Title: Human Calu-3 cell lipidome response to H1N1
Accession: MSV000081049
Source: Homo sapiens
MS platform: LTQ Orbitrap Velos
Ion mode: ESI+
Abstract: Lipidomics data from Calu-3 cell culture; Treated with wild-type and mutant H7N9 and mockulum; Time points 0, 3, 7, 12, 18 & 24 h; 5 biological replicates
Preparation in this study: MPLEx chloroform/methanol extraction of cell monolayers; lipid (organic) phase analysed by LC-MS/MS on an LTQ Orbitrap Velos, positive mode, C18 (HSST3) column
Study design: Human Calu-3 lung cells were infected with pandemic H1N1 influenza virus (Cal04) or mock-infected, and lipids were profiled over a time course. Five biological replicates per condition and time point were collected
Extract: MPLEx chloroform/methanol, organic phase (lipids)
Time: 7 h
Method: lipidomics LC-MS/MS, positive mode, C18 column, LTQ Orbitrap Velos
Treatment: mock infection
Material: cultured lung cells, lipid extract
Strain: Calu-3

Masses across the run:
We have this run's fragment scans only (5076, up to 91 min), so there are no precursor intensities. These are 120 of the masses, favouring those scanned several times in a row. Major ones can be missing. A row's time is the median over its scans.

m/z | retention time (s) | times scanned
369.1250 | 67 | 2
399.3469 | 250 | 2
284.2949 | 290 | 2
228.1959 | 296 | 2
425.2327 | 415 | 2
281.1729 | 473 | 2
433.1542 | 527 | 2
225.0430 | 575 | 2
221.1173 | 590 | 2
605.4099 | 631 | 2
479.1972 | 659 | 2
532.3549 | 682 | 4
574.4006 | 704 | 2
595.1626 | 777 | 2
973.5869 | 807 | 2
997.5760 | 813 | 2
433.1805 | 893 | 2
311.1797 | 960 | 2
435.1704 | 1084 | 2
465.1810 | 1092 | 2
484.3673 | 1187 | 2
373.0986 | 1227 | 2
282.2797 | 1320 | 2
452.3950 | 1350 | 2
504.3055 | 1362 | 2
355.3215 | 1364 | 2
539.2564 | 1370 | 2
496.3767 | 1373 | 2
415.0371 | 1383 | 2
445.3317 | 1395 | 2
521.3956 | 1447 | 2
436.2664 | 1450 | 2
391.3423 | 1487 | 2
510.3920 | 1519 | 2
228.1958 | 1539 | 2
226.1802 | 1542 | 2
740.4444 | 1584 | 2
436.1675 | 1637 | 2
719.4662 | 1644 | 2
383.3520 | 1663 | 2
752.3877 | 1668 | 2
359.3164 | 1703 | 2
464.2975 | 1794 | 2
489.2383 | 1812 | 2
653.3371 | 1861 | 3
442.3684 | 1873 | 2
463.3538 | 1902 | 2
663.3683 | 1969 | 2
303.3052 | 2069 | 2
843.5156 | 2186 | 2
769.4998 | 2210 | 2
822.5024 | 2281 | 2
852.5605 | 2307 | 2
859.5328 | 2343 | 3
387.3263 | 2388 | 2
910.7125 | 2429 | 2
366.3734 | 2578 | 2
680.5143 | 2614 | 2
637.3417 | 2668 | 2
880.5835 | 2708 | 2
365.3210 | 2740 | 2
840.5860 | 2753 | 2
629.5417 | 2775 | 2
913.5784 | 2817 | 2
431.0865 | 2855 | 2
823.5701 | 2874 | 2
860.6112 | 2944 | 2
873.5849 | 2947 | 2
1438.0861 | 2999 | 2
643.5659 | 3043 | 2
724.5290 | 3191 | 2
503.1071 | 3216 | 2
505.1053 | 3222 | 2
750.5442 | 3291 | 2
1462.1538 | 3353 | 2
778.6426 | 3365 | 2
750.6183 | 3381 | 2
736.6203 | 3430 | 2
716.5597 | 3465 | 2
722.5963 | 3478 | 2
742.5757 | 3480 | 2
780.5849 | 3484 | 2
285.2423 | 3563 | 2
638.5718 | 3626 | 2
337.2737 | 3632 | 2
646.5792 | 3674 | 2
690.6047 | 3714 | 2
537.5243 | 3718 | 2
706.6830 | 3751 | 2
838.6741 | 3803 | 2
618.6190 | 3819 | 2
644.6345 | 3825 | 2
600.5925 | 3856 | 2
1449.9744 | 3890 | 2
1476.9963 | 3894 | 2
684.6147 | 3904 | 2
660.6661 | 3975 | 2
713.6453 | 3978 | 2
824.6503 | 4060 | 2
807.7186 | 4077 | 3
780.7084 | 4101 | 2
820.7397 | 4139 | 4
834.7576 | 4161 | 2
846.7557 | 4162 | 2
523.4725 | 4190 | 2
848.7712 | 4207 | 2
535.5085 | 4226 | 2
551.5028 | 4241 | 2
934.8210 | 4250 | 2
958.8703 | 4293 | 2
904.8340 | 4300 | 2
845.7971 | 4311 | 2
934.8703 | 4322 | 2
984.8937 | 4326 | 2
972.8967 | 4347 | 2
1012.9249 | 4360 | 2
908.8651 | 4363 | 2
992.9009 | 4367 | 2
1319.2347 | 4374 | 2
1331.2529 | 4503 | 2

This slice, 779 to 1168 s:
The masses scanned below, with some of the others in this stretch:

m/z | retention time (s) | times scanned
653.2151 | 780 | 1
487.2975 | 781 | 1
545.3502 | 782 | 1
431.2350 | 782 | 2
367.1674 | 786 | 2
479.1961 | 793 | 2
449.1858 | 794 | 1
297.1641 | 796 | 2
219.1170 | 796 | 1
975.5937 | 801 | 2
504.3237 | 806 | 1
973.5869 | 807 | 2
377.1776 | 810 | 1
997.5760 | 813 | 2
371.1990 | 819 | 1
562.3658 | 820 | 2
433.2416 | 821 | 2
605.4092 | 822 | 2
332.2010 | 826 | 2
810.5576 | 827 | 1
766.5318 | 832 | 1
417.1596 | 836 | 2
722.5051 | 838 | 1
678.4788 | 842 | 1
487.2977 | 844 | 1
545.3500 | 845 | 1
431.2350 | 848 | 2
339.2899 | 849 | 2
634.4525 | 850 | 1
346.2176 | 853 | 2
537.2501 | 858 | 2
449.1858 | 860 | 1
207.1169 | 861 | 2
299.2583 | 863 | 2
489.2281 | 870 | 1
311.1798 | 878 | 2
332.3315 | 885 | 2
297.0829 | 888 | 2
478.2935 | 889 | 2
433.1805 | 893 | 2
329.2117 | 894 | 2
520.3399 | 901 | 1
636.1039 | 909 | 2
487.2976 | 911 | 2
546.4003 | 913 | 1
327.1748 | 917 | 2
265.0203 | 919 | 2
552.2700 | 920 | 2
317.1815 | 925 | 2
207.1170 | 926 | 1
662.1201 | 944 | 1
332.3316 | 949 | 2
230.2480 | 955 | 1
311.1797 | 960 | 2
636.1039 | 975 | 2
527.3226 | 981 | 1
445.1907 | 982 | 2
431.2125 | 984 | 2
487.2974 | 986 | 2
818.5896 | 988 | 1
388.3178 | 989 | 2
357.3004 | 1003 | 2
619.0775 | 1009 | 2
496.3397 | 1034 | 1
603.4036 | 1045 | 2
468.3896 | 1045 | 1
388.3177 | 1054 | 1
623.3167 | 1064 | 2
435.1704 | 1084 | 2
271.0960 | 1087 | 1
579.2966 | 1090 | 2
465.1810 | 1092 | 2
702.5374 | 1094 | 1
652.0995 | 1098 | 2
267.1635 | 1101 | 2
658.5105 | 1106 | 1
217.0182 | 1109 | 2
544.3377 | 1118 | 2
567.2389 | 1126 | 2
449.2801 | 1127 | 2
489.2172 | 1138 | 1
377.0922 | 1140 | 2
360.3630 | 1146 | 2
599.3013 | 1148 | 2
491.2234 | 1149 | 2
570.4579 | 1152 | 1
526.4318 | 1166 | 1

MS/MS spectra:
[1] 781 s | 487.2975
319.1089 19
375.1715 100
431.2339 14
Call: Likely formula C29H43O4P ([M+H]+, ion C29H44O4P+).
Chance of each structure for C29H43O4P [M+H]+: CC(C)(C)c1cc2c(c(C(C)(C)C)c1)OP(=O)(O)Oc1c(cc(C(C)(C)C)cc1C(C)(C)C)C2 (0.48) | CC(C)(C)c1ccc2c(C(C)(C)C)c1Cc1c(C(C)(C)C)ccc(c1C(C)(C)C)OP(=O)(O)O2 (0.04) | COP1(=O)Oc2c(cc(C(C)(C)C)cc2C(C)(C)C)-c2cc(C(C)(C)C)cc(C(C)(C)C)c2O1 (0.04) | CC(C)(C)c1cc2c(c(C(C)(C)C)c1)Cc1c(cc(C(C)(C)C)cc1C(C)(C)C)OP(=O)(O)O2 (0.04) | other (0.40)
Peaks: 319.1089 C17H20O4P+ | 375.1715 C21H28O4P+ | 431.2339 C25H36O4P+

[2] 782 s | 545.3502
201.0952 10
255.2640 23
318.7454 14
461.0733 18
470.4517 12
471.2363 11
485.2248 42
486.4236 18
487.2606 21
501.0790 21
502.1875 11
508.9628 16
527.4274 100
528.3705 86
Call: Tentative composition C31H50N2O4P+. This ion alone may not settle the call. Some main peaks are unassigned, so the spectrum may be mixed.

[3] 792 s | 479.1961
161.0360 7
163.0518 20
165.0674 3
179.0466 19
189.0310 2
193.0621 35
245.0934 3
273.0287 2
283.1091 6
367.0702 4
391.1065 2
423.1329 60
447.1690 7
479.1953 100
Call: Tentative composition C21H37O8P2+.
Peaks: 161.0360 C6H10O3P+ | 163.0518 C6H12O3P+ | 165.0674 C6H14O3P+ | 179.0466 C6H12O4P+ | 193.0621 C7H14O4P+ | 245.0934 C11H18O4P+ | 273.0287 C7H15O7P2+ | 283.1091 C14H20O4P+ | 367.0702 C13H21O8P2+ | 423.1329 C17H29O8P2+ | 447.1690 C20H33O7P2+ | 479.1953 precursor

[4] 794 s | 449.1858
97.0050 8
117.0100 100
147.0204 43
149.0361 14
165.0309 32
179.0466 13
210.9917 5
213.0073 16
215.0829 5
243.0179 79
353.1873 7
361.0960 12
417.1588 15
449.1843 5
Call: Tentative composition C20H35O7P2+.
Peaks: 97.0050 CH6O3P+ | 147.0204 C5H8O3P+ | 149.0361 C5H10O3P+ | 165.0309 C5H10O4P+ | 179.0466 C6H12O4P+ | 210.9917 C5H9O5P2+ | 213.0073 C5H11O5P2+ | 215.0829 C10H16O3P+ | 243.0179 C6H13O6P2+ | 353.1873 C19H30O4P+ | 361.0960 C15H23O6P2+ | 417.1588 C19H31O6P2+ | 449.1843 precursor

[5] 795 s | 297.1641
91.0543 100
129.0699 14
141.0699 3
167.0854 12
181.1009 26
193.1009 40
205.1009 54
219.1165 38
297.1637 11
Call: The ion is C23H21+.
Peaks: 91.0543 C7H7+ | 129.0699 C10H9+ | 167.0854 C13H11+ | 181.1009 C14H13+ | 193.1009 C15H13+ | 205.1009 C16H13+ | 219.1165 C17H15+ | 297.1637 precursor

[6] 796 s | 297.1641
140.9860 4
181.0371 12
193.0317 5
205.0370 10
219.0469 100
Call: The ion is C23H21+. A better scan would help confirm this. Some main peaks are unassigned, so the spectrum may be mixed.

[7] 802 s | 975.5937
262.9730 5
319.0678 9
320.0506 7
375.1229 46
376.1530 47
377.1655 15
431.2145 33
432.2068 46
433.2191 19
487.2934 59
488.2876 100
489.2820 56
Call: Tentative composition C58H87O8P2+. What was isolated is the M+2 isotope of that ion.

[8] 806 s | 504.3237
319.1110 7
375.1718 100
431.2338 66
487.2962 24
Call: Tentative composition C29H47NO4P+.
Chance of each structure for C29H43O4P [M+NH4]+: CC(C)(C)c1cc2c(c(C(C)(C)C)c1)OP(=O)(O)Oc1c(cc(C(C)(C)C)cc1C(C)(C)C)C2 (0.38) | other (0.62)
Peaks: 375.1718 C21H28O4P+ | 431.2338 C25H36O4P+ | 487.2962 C29H44O4P+

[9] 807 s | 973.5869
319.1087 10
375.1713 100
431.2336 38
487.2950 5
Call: Tentative composition C58H87O8P2+.
Peaks: 319.1087 C17H20O4P+ | 487.2950 C22H49O7P2+

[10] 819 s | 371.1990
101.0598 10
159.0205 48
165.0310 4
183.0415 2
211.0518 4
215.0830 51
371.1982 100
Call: Likely metal adduct ion.

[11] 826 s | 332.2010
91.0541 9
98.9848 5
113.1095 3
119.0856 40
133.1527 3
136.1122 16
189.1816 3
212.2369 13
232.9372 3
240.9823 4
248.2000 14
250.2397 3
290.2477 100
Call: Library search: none. Formula: undetermined. Fragments with one fitting formula: 136.1122 C9H14N+, 119.0856 C9H11+, 91.0541 C7H7+.

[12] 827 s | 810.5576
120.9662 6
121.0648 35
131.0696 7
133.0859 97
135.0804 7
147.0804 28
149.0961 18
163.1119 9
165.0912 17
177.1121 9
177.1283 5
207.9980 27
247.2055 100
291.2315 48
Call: [M+NH4]+ of C41H76O14; a weak lead is CCCCCCCCCc1ccc(OCCOCCOCCOCCOCCOCCOCCOCCOCCOCCOCCOCCOCCO)cc1 or something close to it. Likely class: Phenol ethers.
Chance of each structure for C41H76O14 [M+NH4]+: CCCCCCCCCc1ccc(OCCOCCOCCOCCOCCOCCOCCOCCOCCOCCOCCOCCOCCO)cc1 (0.38) | CCC(C)CCC(CC)c1ccc(OCCOCCOCCOCCOCCOCCOCCOCCOCCOCCOCCOCCOCCO)cc1 (0.06) | CCCCCCC(C)(C)c1ccc(OCCOCCOCCOCCOCCOCCOCCOCCOCCOCCOCCOCCOCCO)cc1 (0.05) | CCCCCC(C)(CC)c1ccc(OCCOCCOCCOCCOCCOCCOCCOCCOCCOCCOCCOCCOCCO)cc1 (0.04) | other (0.47)
Peaks: 121.0648 C8H9O+ | 131.0696 C6H11O3+ | 133.0859 C6H13O3+ | 135.0804 C9H11O+ | 147.0804 C10H11O+ | 149.0961 C10H13O+ | 163.1119 C11H15O+ | 165.0912 C10H13O2+ | 177.1121 C8H17O4+ | 177.1283 C12H17O+ | 247.2055 C17H27O+ | 291.2315 C19H31O2+

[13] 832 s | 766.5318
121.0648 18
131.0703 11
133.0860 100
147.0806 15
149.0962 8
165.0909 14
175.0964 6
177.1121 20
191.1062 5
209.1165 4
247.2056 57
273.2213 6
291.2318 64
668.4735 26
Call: The ion is C39H76NO13+.
Peaks: 121.0648 C8H9O+ | 131.0703 C6H11O3+ | 133.0860 C6H13O3+ | 147.0806 C10H11O+ | 149.0962 C10H13O+ | 165.0909 C10H13O2+ | 175.0964 C8H15O4+ | 177.1121 C8H17O4+ | 191.1062 C12H15O2+ | 209.1165 C12H17O3+ | 247.2056 C17H27O+ | 273.2213 C19H29O+ | 291.2318 C19H31O2+ | 668.4735 C37H66NO9+

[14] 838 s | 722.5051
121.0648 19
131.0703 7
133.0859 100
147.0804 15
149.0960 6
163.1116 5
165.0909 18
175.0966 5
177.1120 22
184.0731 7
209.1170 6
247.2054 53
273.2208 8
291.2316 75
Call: [M+NH4]+ of C37H68O12; a weak lead is CCCCCCCCCc1ccc(OCCOCCOCCOCCOCCOCCOCCOCCOCCOCCOCCO)cc1 or something close to it. Likely class: Phenol ethers.
Chance of each structure for C37H68O12 [M+NH4]+: CCCCCCCCCc1ccc(OCCOCCOCCOCCOCCOCCOCCOCCOCCOCCOCCO)cc1 (0.34) | CCCCCCC(C)(C)c1ccc(OCCOCCOCCOCCOCCOCCOCCOCCOCCOCCOCCO)cc1 (0.05) | CCC(C)CCC(CC)c1ccc(OCCOCCOCCOCCOCCOCCOCCOCCOCCOCCOCCO)cc1 (0.05) | CCCCCC(C)(CC)c1ccc(OCCOCCOCCOCCOCCOCCOCCOCCOCCOCCOCCO)cc1 (0.04) | other (0.52)
Peaks: 121.0648 C8H9O+ | 131.0703 C6H11O3+ | 133.0859 C6H13O3+ | 147.0804 C10H11O+ | 149.0960 C10H13O+ | 163.1116 C11H15O+ | 165.0909 C10H13O2+ | 175.0966 C8H15O4+ | 177.1120 C8H17O4+ | 209.1170 C12H17O3+ | 247.2054 C17H27O+ | 273.2208 C19H29O+ | 291.2316 C19H31O2+

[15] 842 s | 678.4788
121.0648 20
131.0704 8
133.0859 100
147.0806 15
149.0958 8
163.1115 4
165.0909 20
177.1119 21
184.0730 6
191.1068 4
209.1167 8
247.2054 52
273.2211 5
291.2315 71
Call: [M+NH4]+ of C35H64O11; a weak lead is CCCCCCCCCc1ccc(OCCOCCOCCOCCOCCOCCOCCOCCOCCOCCO)cc1 or something close to it. Likely class: Phenol ethers.
Chance of each structure for C35H64O11 [M+NH4]+: CCCCCCCCCc1ccc(OCCOCCOCCOCCOCCOCCOCCOCCOCCOCCO)cc1 (0.27) | CC(C)CC(C)CC(C)c1ccc(OCCOCCOCCOCCOCCOCCOCCOCCOCCOCCO)cc1 (0.06) | CCC(C)CCC(CC)c1ccc(OCCOCCOCCOCCOCCOCCOCCOCCOCCOCCO)cc1 (0.06) | CCCCCCC(C)(C)c1ccc(OCCOCCOCCOCCOCCOCCOCCOCCOCCOCCO)cc1 (0.04) | CC(C)CCCCCCc1ccc(OCCOCCOCCOCCOCCOCCOCCOCCOCCOCCO)cc1 (0.03) | other (0.54)
Peaks: 121.0648 C8H9O+ | 131.0704 C6H11O3+ | 133.0859 C6H13O3+ | 147.0806 C10H11O+ | 149.0958 C10H13O+ | 165.0909 C10H13O2+ | 177.1119 C8H17O4+ | 209.1167 C12H17O3+ | 247.2054 C17H27O+ | 273.2211 C19H29O+ | 291.2315 C19H31O2+

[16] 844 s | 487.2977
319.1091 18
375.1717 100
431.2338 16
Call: Likely formula C29H43O4P ([M+H]+, ion C29H44O4P+).
Chance of each structure for C29H43O4P [M+H]+: CC(C)(C)c1cc2c(c(C(C)(C)C)c1)OP(=O)(O)Oc1c(cc(C(C)(C)C)cc1C(C)(C)C)C2 (0.48) | CC(C)(C)c1ccc2c(C(C)(C)C)c1Cc1c(C(C)(C)C)ccc(c1C(C)(C)C)OP(=O)(O)O2 (0.04) | COP1(=O)Oc2c(cc(C(C)(C)C)cc2C(C)(C)C)-c2cc(C(C)(C)C)cc(C(C)(C)C)c2O1 (0.04) | CC(C)(C)c1cc2c(c(C(C)(C)C)c1)Cc1c(cc(C(C)(C)C)cc1C(C)(C)C)OP(=O)(O)O2 (0.04) | other (0.40)
Peaks: 319.1091 C17H20O4P+ | 375.1717 C21H28O4P+ | 431.2338 C25H36O4P+

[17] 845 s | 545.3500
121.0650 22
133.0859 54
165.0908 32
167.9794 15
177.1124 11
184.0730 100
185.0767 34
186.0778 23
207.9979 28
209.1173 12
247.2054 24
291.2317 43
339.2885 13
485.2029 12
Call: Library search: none. Formula: undetermined. Fragments with one fitting formula: 133.0859 C6H13O3+, 121.0650 C8H9O+.

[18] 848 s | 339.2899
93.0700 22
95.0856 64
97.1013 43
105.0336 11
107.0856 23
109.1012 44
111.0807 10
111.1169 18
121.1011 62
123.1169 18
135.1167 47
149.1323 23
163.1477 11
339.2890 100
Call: The ion is C21H39O3+.
Peaks: 93.0700 C7H9+ | 95.0856 C7H11+ | 97.1013 C7H13+ | 105.0336 C7H5O+ | 107.0856 C8H11+ | 109.1012 C8H13+ | 111.0807 C7H11O+ | 111.1169 C8H15+ | 121.1011 C9H13+ | 123.1169 C9H15+ | 135.1167 C10H15+ | 149.1323 C11H17+ | 163.1477 C12H19+ | 339.2890 precursor

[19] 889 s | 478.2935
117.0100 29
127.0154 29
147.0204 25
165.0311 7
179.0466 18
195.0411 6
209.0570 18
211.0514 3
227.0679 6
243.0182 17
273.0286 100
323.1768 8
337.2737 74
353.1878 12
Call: lysophosphatidylethanolamine; LPE 18:2; C23H44NO7P; [M+H]+.
Peaks: 127.0154 C2H8O4P+ | 147.0204 C5H8O3P+ | 165.0311 C5H10O4P+ | 179.0466 C6H12O4P+ | 195.0411 C6H12O5P+ | 209.0570 C7H14O5P+ | 227.0679 C7H16O6P+ | 337.2737 C21H37O3+

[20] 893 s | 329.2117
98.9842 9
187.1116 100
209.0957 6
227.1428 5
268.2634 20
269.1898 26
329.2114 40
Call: Likely formula C21H28O3 ([M+H]+, ion C21H29O3+). Likely class: Prenol lipids.
Chance of each structure for C21H28O3 [M+H]+: methyl 7-oxodehydroabietate, COC(=O)C1(C)CCCC2(C)c3ccc(C(C)C)cc3C(=O)CC12 (0.49) | COC(=O)C1(C)CCCC2(C)c3cc(O)c(C(C)C)cc3C=CC12 (0.14) | C=C(C)c1cc(O)cc2c1CCC1C(C)(C(=O)OC)CCCC21C (0.06) | other (0.31)
Peaks: 187.1116 C13H15O+ | 227.1428 C16H19O+ | 269.1898 C19H25O+ | 329.2114 precursor

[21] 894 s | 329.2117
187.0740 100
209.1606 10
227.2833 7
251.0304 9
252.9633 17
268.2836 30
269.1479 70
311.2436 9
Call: The ion is C21H29O3+. A better scan would help confirm this. Some main peaks are unassigned, so the spectrum may be mixed.

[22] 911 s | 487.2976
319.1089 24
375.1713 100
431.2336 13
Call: Likely formula C29H43O4P ([M+H]+, ion C29H44O4P+). Likely class: Organic phosphoric acids and derivatives.
Chance of each structure for C29H43O4P [M+H]+: CC(C)(C)c1cc2c(c(C(C)(C)C)c1)OP(=O)(O)Oc1c(cc(C(C)(C)C)cc1C(C)(C)C)C2 (0.48) | CC(C)(C)c1ccc2c(C(C)(C)C)c1Cc1c(C(C)(C)C)ccc(c1C(C)(C)C)OP(=O)(O)O2 (0.04) | COP1(=O)Oc2c(cc(C(C)(C)C)cc2C(C)(C)C)-c2cc(C(C)(C)C)cc(C(C)(C)C)c2O1 (0.04) | CC(C)(C)c1cc2c(c(C(C)(C)C)c1)Cc1c(cc(C(C)(C)C)cc1C(C)(C)C)OP(=O)(O)O2 (0.04) | other (0.40)
Peaks: 319.1089 C17H20O4P+ | 375.1713 C21H28O4P+ | 431.2336 C25H36O4P+

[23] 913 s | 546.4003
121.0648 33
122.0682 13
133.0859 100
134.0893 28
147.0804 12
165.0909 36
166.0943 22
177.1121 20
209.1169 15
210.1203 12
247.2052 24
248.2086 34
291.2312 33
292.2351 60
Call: Likely formula C29H52O8 ([M+NH4]+, ion C29H56NO8+).
Chance of each structure for C29H52O8 [M+NH4]+: CCCCCCCCCc1ccc(OCCOCCOCCOCCOCCOCCOCCO)cc1 (0.35) | CCCCCCC(C)(C)c1ccc(OCCOCCOCCOCCOCCOCCOCCO)cc1 (0.15) | other (0.50)
Peaks: 121.0648 C8H9O+ | 147.0804 C10H11O+ | 165.0909 C10H13O2+ | 209.1169 C12H17O3+ | 247.2052 C17H27O+ | 291.2312 C19H31O2+

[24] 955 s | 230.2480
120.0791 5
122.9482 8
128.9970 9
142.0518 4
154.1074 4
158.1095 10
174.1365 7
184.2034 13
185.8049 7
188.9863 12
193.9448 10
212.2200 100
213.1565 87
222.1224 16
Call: Tentative composition C14H32NO+. Some main peaks are unassigned, so the spectrum may be mixed.

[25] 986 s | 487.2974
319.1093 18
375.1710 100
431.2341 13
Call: Likely formula C29H43O4P ([M+H]+, ion C29H44O4P+).
Chance of each structure for C29H43O4P [M+H]+: CC(C)(C)c1cc2c(c(C(C)(C)C)c1)OP(=O)(O)Oc1c(cc(C(C)(C)C)cc1C(C)(C)C)C2 (0.47) | CC(C)(C)c1ccc2c(C(C)(C)C)c1Cc1c(C(C)(C)C)ccc(c1C(C)(C)C)OP(=O)(O)O2 (0.04) | COP1(=O)Oc2c(cc(C(C)(C)C)cc2C(C)(C)C)-c2cc(C(C)(C)C)cc(C(C)(C)C)c2O1 (0.04) | CC(C)(C)c1cc2c(c(C(C)(C)C)c1)Cc1c(cc(C(C)(C)C)cc1C(C)(C)C)OP(=O)(O)O2 (0.04) | other (0.41)
Peaks: 319.1093 C17H20O4P+ | 375.1710 C21H28O4P+ | 431.2341 C25H36O4P+

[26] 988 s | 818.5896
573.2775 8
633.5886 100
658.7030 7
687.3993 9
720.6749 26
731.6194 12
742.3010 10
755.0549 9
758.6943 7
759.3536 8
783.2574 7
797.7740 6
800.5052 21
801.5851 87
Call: Tentative composition C44H85NO10P+.

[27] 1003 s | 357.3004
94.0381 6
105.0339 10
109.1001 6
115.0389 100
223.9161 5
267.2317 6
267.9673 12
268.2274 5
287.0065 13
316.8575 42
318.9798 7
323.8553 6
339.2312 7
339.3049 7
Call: Likely formula C21H40O4 ([M+H]+, ion C21H41O4+). Likely class: Fatty Acyls.
Peaks: 105.0339 C7H5O+ | 115.0389 C5H7O3+ | 267.2317 C17H31O2+

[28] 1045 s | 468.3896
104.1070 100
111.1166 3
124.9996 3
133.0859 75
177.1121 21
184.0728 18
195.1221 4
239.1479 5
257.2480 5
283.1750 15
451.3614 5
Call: The ion is C24H54NO7+. Likely class: Organooxygen compounds.
Peaks: 195.1221 C8H19O5+ | 257.2480 C16H33O2+ | 283.1750 C12H27O7+ | 451.3614 C24H51O7+

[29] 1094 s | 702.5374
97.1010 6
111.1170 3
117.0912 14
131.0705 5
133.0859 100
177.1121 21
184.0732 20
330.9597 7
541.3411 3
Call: Likely formula C35H72O12 ([M+NH4]+, ion C35H76NO12+). Likely class: Organooxygen compounds.
Chance of each structure for C35H72O12 [M+NH4]+: CCCCCCCCCCCCCOCCOCCOCCOCCOCCOCCOCCOCCOCCOCCOCCO (0.13) | CC(C)CCCCCCCCCCOCCOCCOCCOCCOCCOCCOCCOCCOCCOCCOCCO (0.11) | other (0.76)
Peaks: 97.1010 C7H13+ | 117.0912 C6H13O2+ | 131.0705 C6H11O3+ | 133.0859 C6H13O3+ | 177.1121 C8H17O4+

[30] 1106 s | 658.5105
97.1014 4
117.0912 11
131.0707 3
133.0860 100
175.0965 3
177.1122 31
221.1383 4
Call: Likely formula C33H68O11 ([M+NH4]+, ion C33H72NO11+).
Chance of each structure for C33H68O11 [M+NH4]+: CC(C)CCCCCCCCCCOCCOCCOCCOCCOCCOCCOCCOCCOCCOCCO (0.24) | C13-Alcohol-10-ethoxylate, CCCCCCCCCCCCCOCCOCCOCCOCCOCCOCCOCCOCCOCCOCCO (0.20) | other (0.56)
Peaks: 97.1014 C7H13+ | 117.0912 C6H13O2+ | 133.0860 C6H13O3+ | 177.1122 C8H17O4+

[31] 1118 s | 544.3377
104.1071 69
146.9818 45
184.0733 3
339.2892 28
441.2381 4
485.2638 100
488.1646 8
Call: Likely formula C26H52NO7P ([M+Na]+, ion C26H52NNaO7P+). Likely class: Glycerophospholipids.
Peaks: 104.1071 C5H14NO+ | 146.9818 C2H5NaO4P+ | 339.2892 C21H39O3+ | 441.2381 C21H39NaO6P+ | 485.2638 C23H43NaO7P+

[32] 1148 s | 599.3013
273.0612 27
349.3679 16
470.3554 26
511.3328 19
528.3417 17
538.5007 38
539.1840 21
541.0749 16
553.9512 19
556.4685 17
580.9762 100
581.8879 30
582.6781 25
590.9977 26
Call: Tentative composition C30H43N6O5S+.

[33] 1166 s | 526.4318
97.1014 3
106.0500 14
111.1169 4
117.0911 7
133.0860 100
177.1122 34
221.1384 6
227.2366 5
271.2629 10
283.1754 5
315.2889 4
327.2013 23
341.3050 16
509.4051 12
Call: Likely formula C27H56O8 ([M+NH4]+, ion C27H60NO8+). Likely class: Organooxygen compounds.
Chance of each structure for C27H56O8 [M+NH4]+: CCCCCCCCCCCCCOCCOCCOCCOCCOCCOCCOCCO (0.23) | CC(C)CCCCCCCCCCOCCOCCOCCOCCOCCOCCOCCO (0.15) | other (0.62)
Peaks: 117.0911 C6H13O2+ | 227.2366 C15H31O+ | 271.2629 C17H35O2+ | 283.1754 C12H27O7+ | 327.2013 C14H31O8+ | 509.4051 C27H57O8+

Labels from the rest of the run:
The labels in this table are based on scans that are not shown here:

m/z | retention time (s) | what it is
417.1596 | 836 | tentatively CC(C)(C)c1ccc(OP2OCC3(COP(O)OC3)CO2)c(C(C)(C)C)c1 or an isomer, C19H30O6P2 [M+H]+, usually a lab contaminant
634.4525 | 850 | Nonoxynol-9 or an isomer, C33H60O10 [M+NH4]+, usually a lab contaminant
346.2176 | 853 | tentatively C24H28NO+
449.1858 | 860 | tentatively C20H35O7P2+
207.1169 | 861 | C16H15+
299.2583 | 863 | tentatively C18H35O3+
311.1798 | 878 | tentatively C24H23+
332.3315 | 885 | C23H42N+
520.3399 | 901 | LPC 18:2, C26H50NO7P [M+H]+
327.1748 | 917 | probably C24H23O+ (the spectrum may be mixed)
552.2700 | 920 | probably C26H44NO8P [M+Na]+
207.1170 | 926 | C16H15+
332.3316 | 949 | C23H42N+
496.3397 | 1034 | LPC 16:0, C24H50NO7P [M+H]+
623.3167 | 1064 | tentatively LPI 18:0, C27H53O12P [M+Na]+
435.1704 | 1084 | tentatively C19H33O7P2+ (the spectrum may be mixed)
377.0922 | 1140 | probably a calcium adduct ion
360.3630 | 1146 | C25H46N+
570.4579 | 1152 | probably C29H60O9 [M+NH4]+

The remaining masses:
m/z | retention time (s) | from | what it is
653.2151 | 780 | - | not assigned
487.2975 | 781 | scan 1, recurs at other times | probably C29H43O4P [M+H]+ (perhaps background, or a peak's tail)
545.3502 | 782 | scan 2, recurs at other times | tentatively C31H50N2O4P+ (the spectrum may be mixed) (perhaps background, or a peak's tail)
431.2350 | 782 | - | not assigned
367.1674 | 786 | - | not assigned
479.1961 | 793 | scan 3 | tentatively C21H37O8P2+
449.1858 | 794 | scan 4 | tentatively C20H35O7P2+
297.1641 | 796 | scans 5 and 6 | C23H21+
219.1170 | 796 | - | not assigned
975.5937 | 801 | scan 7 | perhaps an isotope peak of C58H87O8P2+
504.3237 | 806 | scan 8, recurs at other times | tentatively C29H47NO4P+ (perhaps background, or a peak's tail)
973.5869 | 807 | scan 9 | tentatively C58H87O8P2+
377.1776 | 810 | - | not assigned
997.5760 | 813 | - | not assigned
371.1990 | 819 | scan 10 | probably a metal adduct ion
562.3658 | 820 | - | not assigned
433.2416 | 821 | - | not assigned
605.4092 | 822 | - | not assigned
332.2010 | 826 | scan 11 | not assigned
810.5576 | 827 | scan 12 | tentatively CCCCCCCCCc1ccc(OCCOCCOCCOCCOCCOCCOCCOCCOCCOCCOCCOCCOCCO)cc1 or an isomer, C41H76O14 [M+NH4]+, usually a lab contaminant
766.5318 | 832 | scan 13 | C39H76NO13+
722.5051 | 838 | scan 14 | tentatively CCCCCCCCCc1ccc(OCCOCCOCCOCCOCCOCCOCCOCCOCCOCCOCCO)cc1 or an isomer, C37H68O12 [M+NH4]+, usually a lab contaminant
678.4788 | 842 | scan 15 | tentatively CCCCCCCCCc1ccc(OCCOCCOCCOCCOCCOCCOCCOCCOCCOCCO)cc1 or an isomer, C35H64O11 [M+NH4]+, usually a lab contaminant
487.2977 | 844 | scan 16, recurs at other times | probably C29H43O4P [M+H]+ (perhaps background, or a peak's tail)
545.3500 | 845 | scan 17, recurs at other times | not assigned (perhaps background, or a peak's tail)
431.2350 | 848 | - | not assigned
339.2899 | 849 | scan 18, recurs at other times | C21H39O3+ (perhaps background, or a peak's tail)
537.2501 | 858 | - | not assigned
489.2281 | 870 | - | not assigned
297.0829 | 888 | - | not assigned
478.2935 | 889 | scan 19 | LPE 18:2, C23H44NO7P [M+H]+
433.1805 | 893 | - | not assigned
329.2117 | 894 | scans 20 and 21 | probably C21H28O3 [M+H]+
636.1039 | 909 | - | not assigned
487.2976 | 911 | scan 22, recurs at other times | probably C29H43O4P [M+H]+ (perhaps background, or a peak's tail)
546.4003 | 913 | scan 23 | probably C29H52O8 [M+NH4]+
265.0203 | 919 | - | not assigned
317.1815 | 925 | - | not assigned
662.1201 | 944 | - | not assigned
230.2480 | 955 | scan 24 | tentatively C14H32NO+ (the spectrum may be mixed)
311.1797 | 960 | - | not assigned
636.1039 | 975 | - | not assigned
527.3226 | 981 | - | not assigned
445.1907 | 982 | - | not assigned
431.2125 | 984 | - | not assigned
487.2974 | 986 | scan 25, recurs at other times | probably C29H43O4P [M+H]+ (perhaps background, or a peak's tail)
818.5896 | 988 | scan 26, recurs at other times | tentatively C44H85NO10P+ (perhaps background, or a peak's tail)
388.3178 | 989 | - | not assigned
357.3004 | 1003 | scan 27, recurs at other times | probably C21H40O4 [M+H]+ (perhaps background, or a peak's tail)
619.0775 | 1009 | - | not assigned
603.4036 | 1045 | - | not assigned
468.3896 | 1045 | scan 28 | C24H54NO7+
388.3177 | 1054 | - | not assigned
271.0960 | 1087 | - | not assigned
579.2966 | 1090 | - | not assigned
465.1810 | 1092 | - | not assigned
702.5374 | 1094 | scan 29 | probably C35H72O12 [M+NH4]+
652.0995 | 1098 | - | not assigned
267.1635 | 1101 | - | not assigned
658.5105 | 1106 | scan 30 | probably C33H68O11 [M+NH4]+
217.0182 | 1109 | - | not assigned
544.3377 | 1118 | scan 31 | probably C26H52NO7P [M+Na]+
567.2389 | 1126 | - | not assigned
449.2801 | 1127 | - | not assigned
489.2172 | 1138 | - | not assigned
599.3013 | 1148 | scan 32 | tentatively C30H43N6O5S+
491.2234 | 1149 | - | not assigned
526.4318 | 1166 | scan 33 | probably C27H56O8 [M+NH4]+